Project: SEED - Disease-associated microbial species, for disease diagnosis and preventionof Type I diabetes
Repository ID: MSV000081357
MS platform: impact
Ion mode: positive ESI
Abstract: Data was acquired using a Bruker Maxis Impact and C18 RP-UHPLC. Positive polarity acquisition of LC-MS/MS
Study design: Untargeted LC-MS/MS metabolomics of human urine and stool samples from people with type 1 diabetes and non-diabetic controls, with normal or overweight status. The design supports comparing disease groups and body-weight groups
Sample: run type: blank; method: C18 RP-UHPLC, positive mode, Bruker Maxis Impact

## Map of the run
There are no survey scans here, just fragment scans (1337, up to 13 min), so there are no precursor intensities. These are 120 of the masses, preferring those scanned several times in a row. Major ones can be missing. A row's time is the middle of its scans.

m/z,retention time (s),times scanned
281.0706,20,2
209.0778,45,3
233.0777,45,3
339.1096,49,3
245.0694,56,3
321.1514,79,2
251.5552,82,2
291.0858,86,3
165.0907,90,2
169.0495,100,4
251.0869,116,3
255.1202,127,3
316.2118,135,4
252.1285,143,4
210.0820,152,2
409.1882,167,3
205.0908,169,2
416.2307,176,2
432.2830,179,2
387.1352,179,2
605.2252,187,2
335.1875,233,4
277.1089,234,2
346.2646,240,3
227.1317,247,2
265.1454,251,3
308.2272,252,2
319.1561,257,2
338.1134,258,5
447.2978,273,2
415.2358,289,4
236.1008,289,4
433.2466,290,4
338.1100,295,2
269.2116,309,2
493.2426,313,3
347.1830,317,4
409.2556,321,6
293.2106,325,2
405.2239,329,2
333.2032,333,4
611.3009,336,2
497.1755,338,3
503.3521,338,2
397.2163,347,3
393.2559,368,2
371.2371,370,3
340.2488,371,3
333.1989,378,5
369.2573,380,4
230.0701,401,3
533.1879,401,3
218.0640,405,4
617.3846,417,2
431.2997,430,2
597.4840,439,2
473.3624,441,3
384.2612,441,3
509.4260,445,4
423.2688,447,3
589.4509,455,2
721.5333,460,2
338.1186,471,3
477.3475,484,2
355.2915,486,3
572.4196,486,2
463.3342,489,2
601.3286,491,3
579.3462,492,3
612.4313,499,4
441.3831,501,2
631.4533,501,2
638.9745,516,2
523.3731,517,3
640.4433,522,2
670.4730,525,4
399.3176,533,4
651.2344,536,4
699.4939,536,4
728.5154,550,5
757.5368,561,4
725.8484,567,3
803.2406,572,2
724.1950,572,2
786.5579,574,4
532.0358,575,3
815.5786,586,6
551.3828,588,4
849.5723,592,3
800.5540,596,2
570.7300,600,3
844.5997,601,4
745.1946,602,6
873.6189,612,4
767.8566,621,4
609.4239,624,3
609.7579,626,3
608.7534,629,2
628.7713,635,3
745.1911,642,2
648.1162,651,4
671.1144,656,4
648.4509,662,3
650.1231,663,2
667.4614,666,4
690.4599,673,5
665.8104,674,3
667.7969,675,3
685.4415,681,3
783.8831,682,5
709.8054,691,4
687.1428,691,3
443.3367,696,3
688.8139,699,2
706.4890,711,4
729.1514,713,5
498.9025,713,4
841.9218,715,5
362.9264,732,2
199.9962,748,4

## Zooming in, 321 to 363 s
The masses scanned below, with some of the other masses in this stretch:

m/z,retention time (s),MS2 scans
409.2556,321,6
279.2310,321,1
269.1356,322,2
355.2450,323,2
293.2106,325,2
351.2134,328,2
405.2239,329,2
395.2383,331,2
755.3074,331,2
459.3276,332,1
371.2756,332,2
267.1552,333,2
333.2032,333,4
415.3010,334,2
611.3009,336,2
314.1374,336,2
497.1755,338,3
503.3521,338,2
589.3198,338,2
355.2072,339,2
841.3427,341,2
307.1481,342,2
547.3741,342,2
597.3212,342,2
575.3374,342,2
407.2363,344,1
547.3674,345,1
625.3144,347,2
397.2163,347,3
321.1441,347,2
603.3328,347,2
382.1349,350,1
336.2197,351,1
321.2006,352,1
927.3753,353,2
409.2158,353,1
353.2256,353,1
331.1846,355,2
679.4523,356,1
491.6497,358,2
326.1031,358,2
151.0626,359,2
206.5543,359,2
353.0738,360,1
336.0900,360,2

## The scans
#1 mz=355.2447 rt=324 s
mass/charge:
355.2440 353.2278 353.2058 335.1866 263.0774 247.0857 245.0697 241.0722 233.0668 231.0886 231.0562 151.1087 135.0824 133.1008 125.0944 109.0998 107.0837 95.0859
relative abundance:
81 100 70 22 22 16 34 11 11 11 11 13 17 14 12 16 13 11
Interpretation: Tentative composition C20H35O5+. This scan alone may not settle the call. Much of the strong signal is not assigned to this ion.

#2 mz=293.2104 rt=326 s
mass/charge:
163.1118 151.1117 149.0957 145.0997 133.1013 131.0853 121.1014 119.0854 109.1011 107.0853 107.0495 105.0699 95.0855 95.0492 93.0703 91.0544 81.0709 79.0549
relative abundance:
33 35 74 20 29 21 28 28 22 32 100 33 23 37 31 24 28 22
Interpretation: Composition C18H29O3+; not identified further. This scan alone may not settle the call.
Peak formulas, by exact mass: 79.0549 = C6H7+ | 81.0709 = C6H9+ | 91.0544 = C7H7+ | 93.0703 = C7H9+ | 95.0492 = C6H7O+ | 95.0855 = C7H11+ | 105.0699 = C8H9+ | 107.0495 = C7H7O+ | 107.0853 = C8H11+ | 109.1011 = C8H13+ | 119.0854 = C9H11+ | 121.1014 = C9H13+ | 131.0853 = C10H11+ | 133.1013 = C10H13+ | 145.0997 = C11H13+ | 149.0957 = C10H13O+ | 151.1117 = C10H15O+ | 163.1118 = C11H15O+

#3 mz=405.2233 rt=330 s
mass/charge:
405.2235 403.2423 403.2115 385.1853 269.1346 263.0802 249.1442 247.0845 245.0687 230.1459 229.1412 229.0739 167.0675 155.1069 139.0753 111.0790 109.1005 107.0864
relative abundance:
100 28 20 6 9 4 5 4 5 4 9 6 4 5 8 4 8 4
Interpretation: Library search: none. No confident formula. Low-mass fragments fit 107.0864 C8H11+.

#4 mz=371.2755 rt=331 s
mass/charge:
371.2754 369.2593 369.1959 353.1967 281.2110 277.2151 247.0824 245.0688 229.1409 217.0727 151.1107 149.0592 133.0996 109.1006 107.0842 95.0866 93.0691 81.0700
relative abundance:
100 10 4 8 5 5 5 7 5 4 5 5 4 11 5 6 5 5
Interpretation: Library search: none. No confident formula. Low-mass fragments fit 95.0866 C7H11+.

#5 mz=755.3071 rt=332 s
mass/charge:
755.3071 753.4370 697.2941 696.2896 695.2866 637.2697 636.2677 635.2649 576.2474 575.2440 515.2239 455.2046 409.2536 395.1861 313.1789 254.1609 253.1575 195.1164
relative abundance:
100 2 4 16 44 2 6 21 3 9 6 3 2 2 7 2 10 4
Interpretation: Tentative composition C34H52NaO17+.
Peak formulas, by exact mass: 455.2046 = C24H32NaO7+ | 515.2239 = C26H36NaO9+ | 575.2440 = C28H40NaO11+ | 695.2866 = C32H48NaO15+ (C2H4O2 lost) | 755.3071 = C34H52NaO17+ precursor

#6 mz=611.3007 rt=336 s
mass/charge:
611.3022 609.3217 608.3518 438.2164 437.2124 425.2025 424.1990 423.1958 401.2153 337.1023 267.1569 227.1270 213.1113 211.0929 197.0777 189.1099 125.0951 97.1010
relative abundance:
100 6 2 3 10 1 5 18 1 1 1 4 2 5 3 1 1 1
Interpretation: Tentative composition C29H48NaO12+.
Peak formulas, by exact mass: 97.1010 = C7H13+ | 197.0777 = C8H14NaO4+ | 211.0929 = C9H16NaO4+ | 423.1958 = C20H32NaO8+ | 611.3022 = C29H48NaO12+ precursor

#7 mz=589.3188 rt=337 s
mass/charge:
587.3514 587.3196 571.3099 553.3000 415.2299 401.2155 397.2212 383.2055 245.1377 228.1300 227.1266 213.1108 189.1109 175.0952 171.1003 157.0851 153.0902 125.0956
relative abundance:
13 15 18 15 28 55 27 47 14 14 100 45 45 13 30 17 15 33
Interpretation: Tentative composition C29H49O12+.
Peak formulas, by exact mass: 125.0956 = C8H13O+ | 153.0902 = C9H13O2+ | 157.0851 = C8H13O3+ | 171.1003 = C9H15O3+ | 175.0952 = C8H15O4+ | 189.1109 = C9H17O4+ | 213.1108 = C11H17O4+ | 227.1266 = C12H19O4+ | 245.1377 = C12H21O5+ | 383.2055 = C20H31O7+ | 397.2212 = C21H33O7+ | 401.2155 = C20H33O8+ | 415.2299 = C21H35O8+ | 553.3000 = C29H45O10+ (2 H2O lost) | 571.3099 = C29H47O11+ (H2O lost)

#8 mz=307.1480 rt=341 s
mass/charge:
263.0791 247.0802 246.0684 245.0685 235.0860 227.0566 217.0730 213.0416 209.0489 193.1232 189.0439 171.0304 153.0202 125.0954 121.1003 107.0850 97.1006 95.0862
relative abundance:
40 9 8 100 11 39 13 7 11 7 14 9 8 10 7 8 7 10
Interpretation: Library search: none. No confident formula. Low-mass fragments fit 97.1006 C7H13+, 95.0862 C7H11+.

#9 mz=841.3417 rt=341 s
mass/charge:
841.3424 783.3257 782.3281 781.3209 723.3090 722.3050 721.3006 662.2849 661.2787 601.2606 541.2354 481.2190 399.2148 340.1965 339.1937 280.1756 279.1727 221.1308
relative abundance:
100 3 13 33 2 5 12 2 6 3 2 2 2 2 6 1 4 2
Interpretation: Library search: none. No confident formula. Mass differences fit C2H4O2 to 781.3209, C6H12O6 to 661.2787.

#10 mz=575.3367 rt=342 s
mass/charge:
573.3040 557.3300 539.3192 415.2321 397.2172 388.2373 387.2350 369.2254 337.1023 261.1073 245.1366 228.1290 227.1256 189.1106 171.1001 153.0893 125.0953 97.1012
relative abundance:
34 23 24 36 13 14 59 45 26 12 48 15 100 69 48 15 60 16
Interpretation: Tentative composition C29H51O11+.
Peak formulas, by exact mass: 97.1012 = C7H13+ | 125.0953 = C8H13O+ | 153.0893 = C9H13O2+ | 171.1001 = C9H15O3+ | 189.1106 = C9H17O4+ | 227.1256 = C12H19O4+ | 245.1366 = C12H21O5+ | 369.2254 = C20H33O6+ | 387.2350 = C20H35O7+ | 415.2321 = C21H35O8+ | 539.3192 = C29H47O9+ (2 H2O lost) | 557.3300 = C29H49O10+ (H2O lost)

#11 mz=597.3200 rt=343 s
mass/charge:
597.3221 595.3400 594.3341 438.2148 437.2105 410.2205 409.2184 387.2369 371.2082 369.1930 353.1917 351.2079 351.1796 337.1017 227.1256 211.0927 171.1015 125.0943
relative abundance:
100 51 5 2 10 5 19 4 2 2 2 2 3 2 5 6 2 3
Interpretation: Composition C29H50NaO11+; not identified further.

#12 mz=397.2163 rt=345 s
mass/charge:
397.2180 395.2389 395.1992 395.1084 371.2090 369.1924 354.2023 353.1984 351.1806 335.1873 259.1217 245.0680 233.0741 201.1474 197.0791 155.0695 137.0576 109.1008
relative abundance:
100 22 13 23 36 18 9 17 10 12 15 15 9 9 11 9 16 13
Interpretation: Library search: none. No confident formula.

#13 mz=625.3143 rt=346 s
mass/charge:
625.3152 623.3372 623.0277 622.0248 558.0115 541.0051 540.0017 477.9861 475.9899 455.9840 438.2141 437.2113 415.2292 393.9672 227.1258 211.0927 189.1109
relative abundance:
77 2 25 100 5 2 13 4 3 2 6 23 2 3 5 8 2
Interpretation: Tentative composition C30H50NaO12+. This scan alone may not settle the call. Much of the strong signal is not assigned to this ion.

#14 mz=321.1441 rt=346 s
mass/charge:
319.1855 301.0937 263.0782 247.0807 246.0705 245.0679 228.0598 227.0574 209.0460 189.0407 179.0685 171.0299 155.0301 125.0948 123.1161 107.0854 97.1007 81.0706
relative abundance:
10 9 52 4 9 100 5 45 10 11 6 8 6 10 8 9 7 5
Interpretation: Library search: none. Tentative formulas, best first: C16H21N2O5+ 0.27. Low-mass fragments fit 97.1007 C7H13+, 81.0706 C6H9+.

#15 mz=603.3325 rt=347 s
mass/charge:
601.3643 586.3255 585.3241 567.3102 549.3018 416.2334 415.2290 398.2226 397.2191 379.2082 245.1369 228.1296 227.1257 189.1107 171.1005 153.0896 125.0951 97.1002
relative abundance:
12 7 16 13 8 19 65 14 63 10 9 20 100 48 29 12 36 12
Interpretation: Tentative composition C30H51O12+.
Peak formulas, by exact mass: 97.1002 = C7H13+ | 125.0951 = C8H13O+ | 153.0896 = C9H13O2+ | 171.1005 = C9H15O3+ | 189.1107 = C9H17O4+ | 227.1257 = C12H19O4+ | 245.1369 = C12H21O5+ | 379.2082 = C21H31O6+ | 397.2191 = C21H33O7+ | 415.2290 = C21H35O8+ | 549.3018 = C30H45O9+ (3 H2O lost) | 585.3241 = C30H49O11+ (H2O lost)

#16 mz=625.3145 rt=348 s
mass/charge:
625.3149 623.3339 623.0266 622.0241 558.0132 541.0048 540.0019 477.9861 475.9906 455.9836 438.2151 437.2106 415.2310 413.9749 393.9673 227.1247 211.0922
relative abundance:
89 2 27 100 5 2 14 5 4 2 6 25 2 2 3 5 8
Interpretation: Tentative composition C30H50NaO12+. This scan alone may not settle the call. Much of the strong signal is not assigned to this ion.

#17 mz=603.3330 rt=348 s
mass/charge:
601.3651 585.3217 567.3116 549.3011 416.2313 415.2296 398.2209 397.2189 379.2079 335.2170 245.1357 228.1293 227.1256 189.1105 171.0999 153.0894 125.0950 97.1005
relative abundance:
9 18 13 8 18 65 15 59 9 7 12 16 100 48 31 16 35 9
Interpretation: Tentative composition C30H51O12+.
Peak formulas, by exact mass: 97.1005 = C7H13+ | 125.0950 = C8H13O+ | 153.0894 = C9H13O2+ | 171.0999 = C9H15O3+ | 189.1105 = C9H17O4+ | 227.1256 = C12H19O4+ | 379.2079 = C21H31O6+ | 397.2189 = C21H33O7+ | 415.2296 = C21H35O8+ | 549.3011 = C30H45O9+ (3 H2O lost) | 567.3116 = C30H47O10+ (2 H2O lost) | 585.3217 = C30H49O11+ (H2O lost)

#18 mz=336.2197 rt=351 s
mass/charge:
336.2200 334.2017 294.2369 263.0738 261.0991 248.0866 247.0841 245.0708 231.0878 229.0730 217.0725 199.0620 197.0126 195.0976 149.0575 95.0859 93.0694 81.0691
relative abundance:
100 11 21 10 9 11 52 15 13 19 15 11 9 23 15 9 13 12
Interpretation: Tentative composition C19H30NO4+. This spectrum alone may not be enough to confirm it.

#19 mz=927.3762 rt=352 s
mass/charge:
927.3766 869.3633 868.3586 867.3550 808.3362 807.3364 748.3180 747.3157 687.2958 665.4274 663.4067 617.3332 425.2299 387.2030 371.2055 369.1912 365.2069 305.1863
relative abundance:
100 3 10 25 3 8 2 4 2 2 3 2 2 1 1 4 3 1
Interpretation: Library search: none. No confident formula. Mass differences fit C2H4O2 to 867.3550, C6H12O6 to 747.3157.

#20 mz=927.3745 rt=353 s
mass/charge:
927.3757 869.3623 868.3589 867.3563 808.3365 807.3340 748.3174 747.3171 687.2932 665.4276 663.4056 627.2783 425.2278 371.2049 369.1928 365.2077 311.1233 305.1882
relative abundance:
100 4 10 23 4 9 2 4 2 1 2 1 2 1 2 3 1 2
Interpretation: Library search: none. No confident formula. Mass differences fit C2H4O2 to 867.3563, C6H12O6 to 747.3171.

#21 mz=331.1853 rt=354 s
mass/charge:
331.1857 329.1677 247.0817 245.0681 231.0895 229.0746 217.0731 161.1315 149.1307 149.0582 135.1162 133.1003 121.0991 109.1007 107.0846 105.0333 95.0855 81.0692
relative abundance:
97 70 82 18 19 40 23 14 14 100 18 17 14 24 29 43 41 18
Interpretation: Tentative composition C18H28NaO4+. This scan alone may not settle the call.
Peak formulas, by exact mass: 95.0855 = C7H11+ | 105.0333 = C7H5O+ | 331.1857 = C18H28NaO4+ precursor
Structure candidates for C18H28O4 [M+Na]+, most likely first: 2-(2-heptoxyethoxy)ethyl benzoate, CCCCCCCOCCOCCOC(=O)c1ccccc1: 31% | other: 69%

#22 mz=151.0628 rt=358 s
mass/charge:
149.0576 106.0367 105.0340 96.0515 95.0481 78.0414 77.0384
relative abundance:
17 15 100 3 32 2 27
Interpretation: Ion C6H7N4O+, likely [M+H]+ of C6H6N4O; structure open. This scan alone may not settle the call.

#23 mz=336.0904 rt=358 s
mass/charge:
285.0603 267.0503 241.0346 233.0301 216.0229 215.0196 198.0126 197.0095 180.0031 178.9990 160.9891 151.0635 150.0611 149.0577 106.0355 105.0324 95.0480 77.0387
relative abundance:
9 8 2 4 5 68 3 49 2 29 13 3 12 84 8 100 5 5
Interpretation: Probably not a sample metabolite as such: calcium adduct ion, CaC11H22NO8+.

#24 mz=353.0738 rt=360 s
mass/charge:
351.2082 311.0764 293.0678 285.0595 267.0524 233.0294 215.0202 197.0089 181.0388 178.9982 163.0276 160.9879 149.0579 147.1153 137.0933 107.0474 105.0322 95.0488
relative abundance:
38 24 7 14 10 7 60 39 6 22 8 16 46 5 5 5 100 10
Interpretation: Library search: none. Tentative formulas, best first: C13H13N4O8+ 0.28; C14H17N4O3S2+ 0.13.

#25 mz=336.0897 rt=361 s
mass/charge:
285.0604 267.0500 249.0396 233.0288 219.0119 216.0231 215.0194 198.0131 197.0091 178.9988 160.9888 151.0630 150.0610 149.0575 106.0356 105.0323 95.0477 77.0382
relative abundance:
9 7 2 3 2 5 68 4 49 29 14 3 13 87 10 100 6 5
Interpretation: Probably not a sample metabolite as such: calcium adduct ion, CaC11H22NO8+.

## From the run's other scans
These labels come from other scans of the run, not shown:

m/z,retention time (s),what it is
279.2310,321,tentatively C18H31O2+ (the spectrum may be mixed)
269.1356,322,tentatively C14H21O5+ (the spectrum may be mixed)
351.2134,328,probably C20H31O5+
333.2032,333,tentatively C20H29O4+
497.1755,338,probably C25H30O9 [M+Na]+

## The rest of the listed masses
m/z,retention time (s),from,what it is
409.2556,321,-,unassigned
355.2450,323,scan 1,tentatively C20H35O5+ (the spectrum may be mixed)
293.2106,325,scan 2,probably C18H29O3+
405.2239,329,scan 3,unassigned
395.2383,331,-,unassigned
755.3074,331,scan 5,tentatively C34H52NaO17+
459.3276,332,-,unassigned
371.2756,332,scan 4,unassigned
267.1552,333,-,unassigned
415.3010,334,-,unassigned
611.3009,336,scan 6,tentatively C29H48NaO12+
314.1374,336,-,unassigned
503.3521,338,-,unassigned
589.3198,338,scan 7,tentatively C29H49O12+
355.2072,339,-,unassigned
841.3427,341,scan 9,unassigned
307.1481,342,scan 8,unassigned
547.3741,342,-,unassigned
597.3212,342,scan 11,probably C29H50NaO11+
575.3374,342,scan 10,tentatively C29H51O11+
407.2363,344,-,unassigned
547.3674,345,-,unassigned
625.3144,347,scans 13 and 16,tentatively C30H50NaO12+ (the spectrum may be mixed)
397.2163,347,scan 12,unassigned
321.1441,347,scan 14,unassigned
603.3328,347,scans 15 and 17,tentatively C30H51O12+
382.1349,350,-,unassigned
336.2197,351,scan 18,tentatively C19H30NO4+
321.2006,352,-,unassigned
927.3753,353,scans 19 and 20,unassigned
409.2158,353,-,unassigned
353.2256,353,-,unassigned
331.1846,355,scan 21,tentatively C18H28NaO4+
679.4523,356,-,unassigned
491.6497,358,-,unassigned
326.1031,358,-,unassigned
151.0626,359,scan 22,probably C6H6N4O [M+H]+
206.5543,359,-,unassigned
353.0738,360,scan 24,unassigned
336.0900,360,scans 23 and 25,probably a calcium adduct ion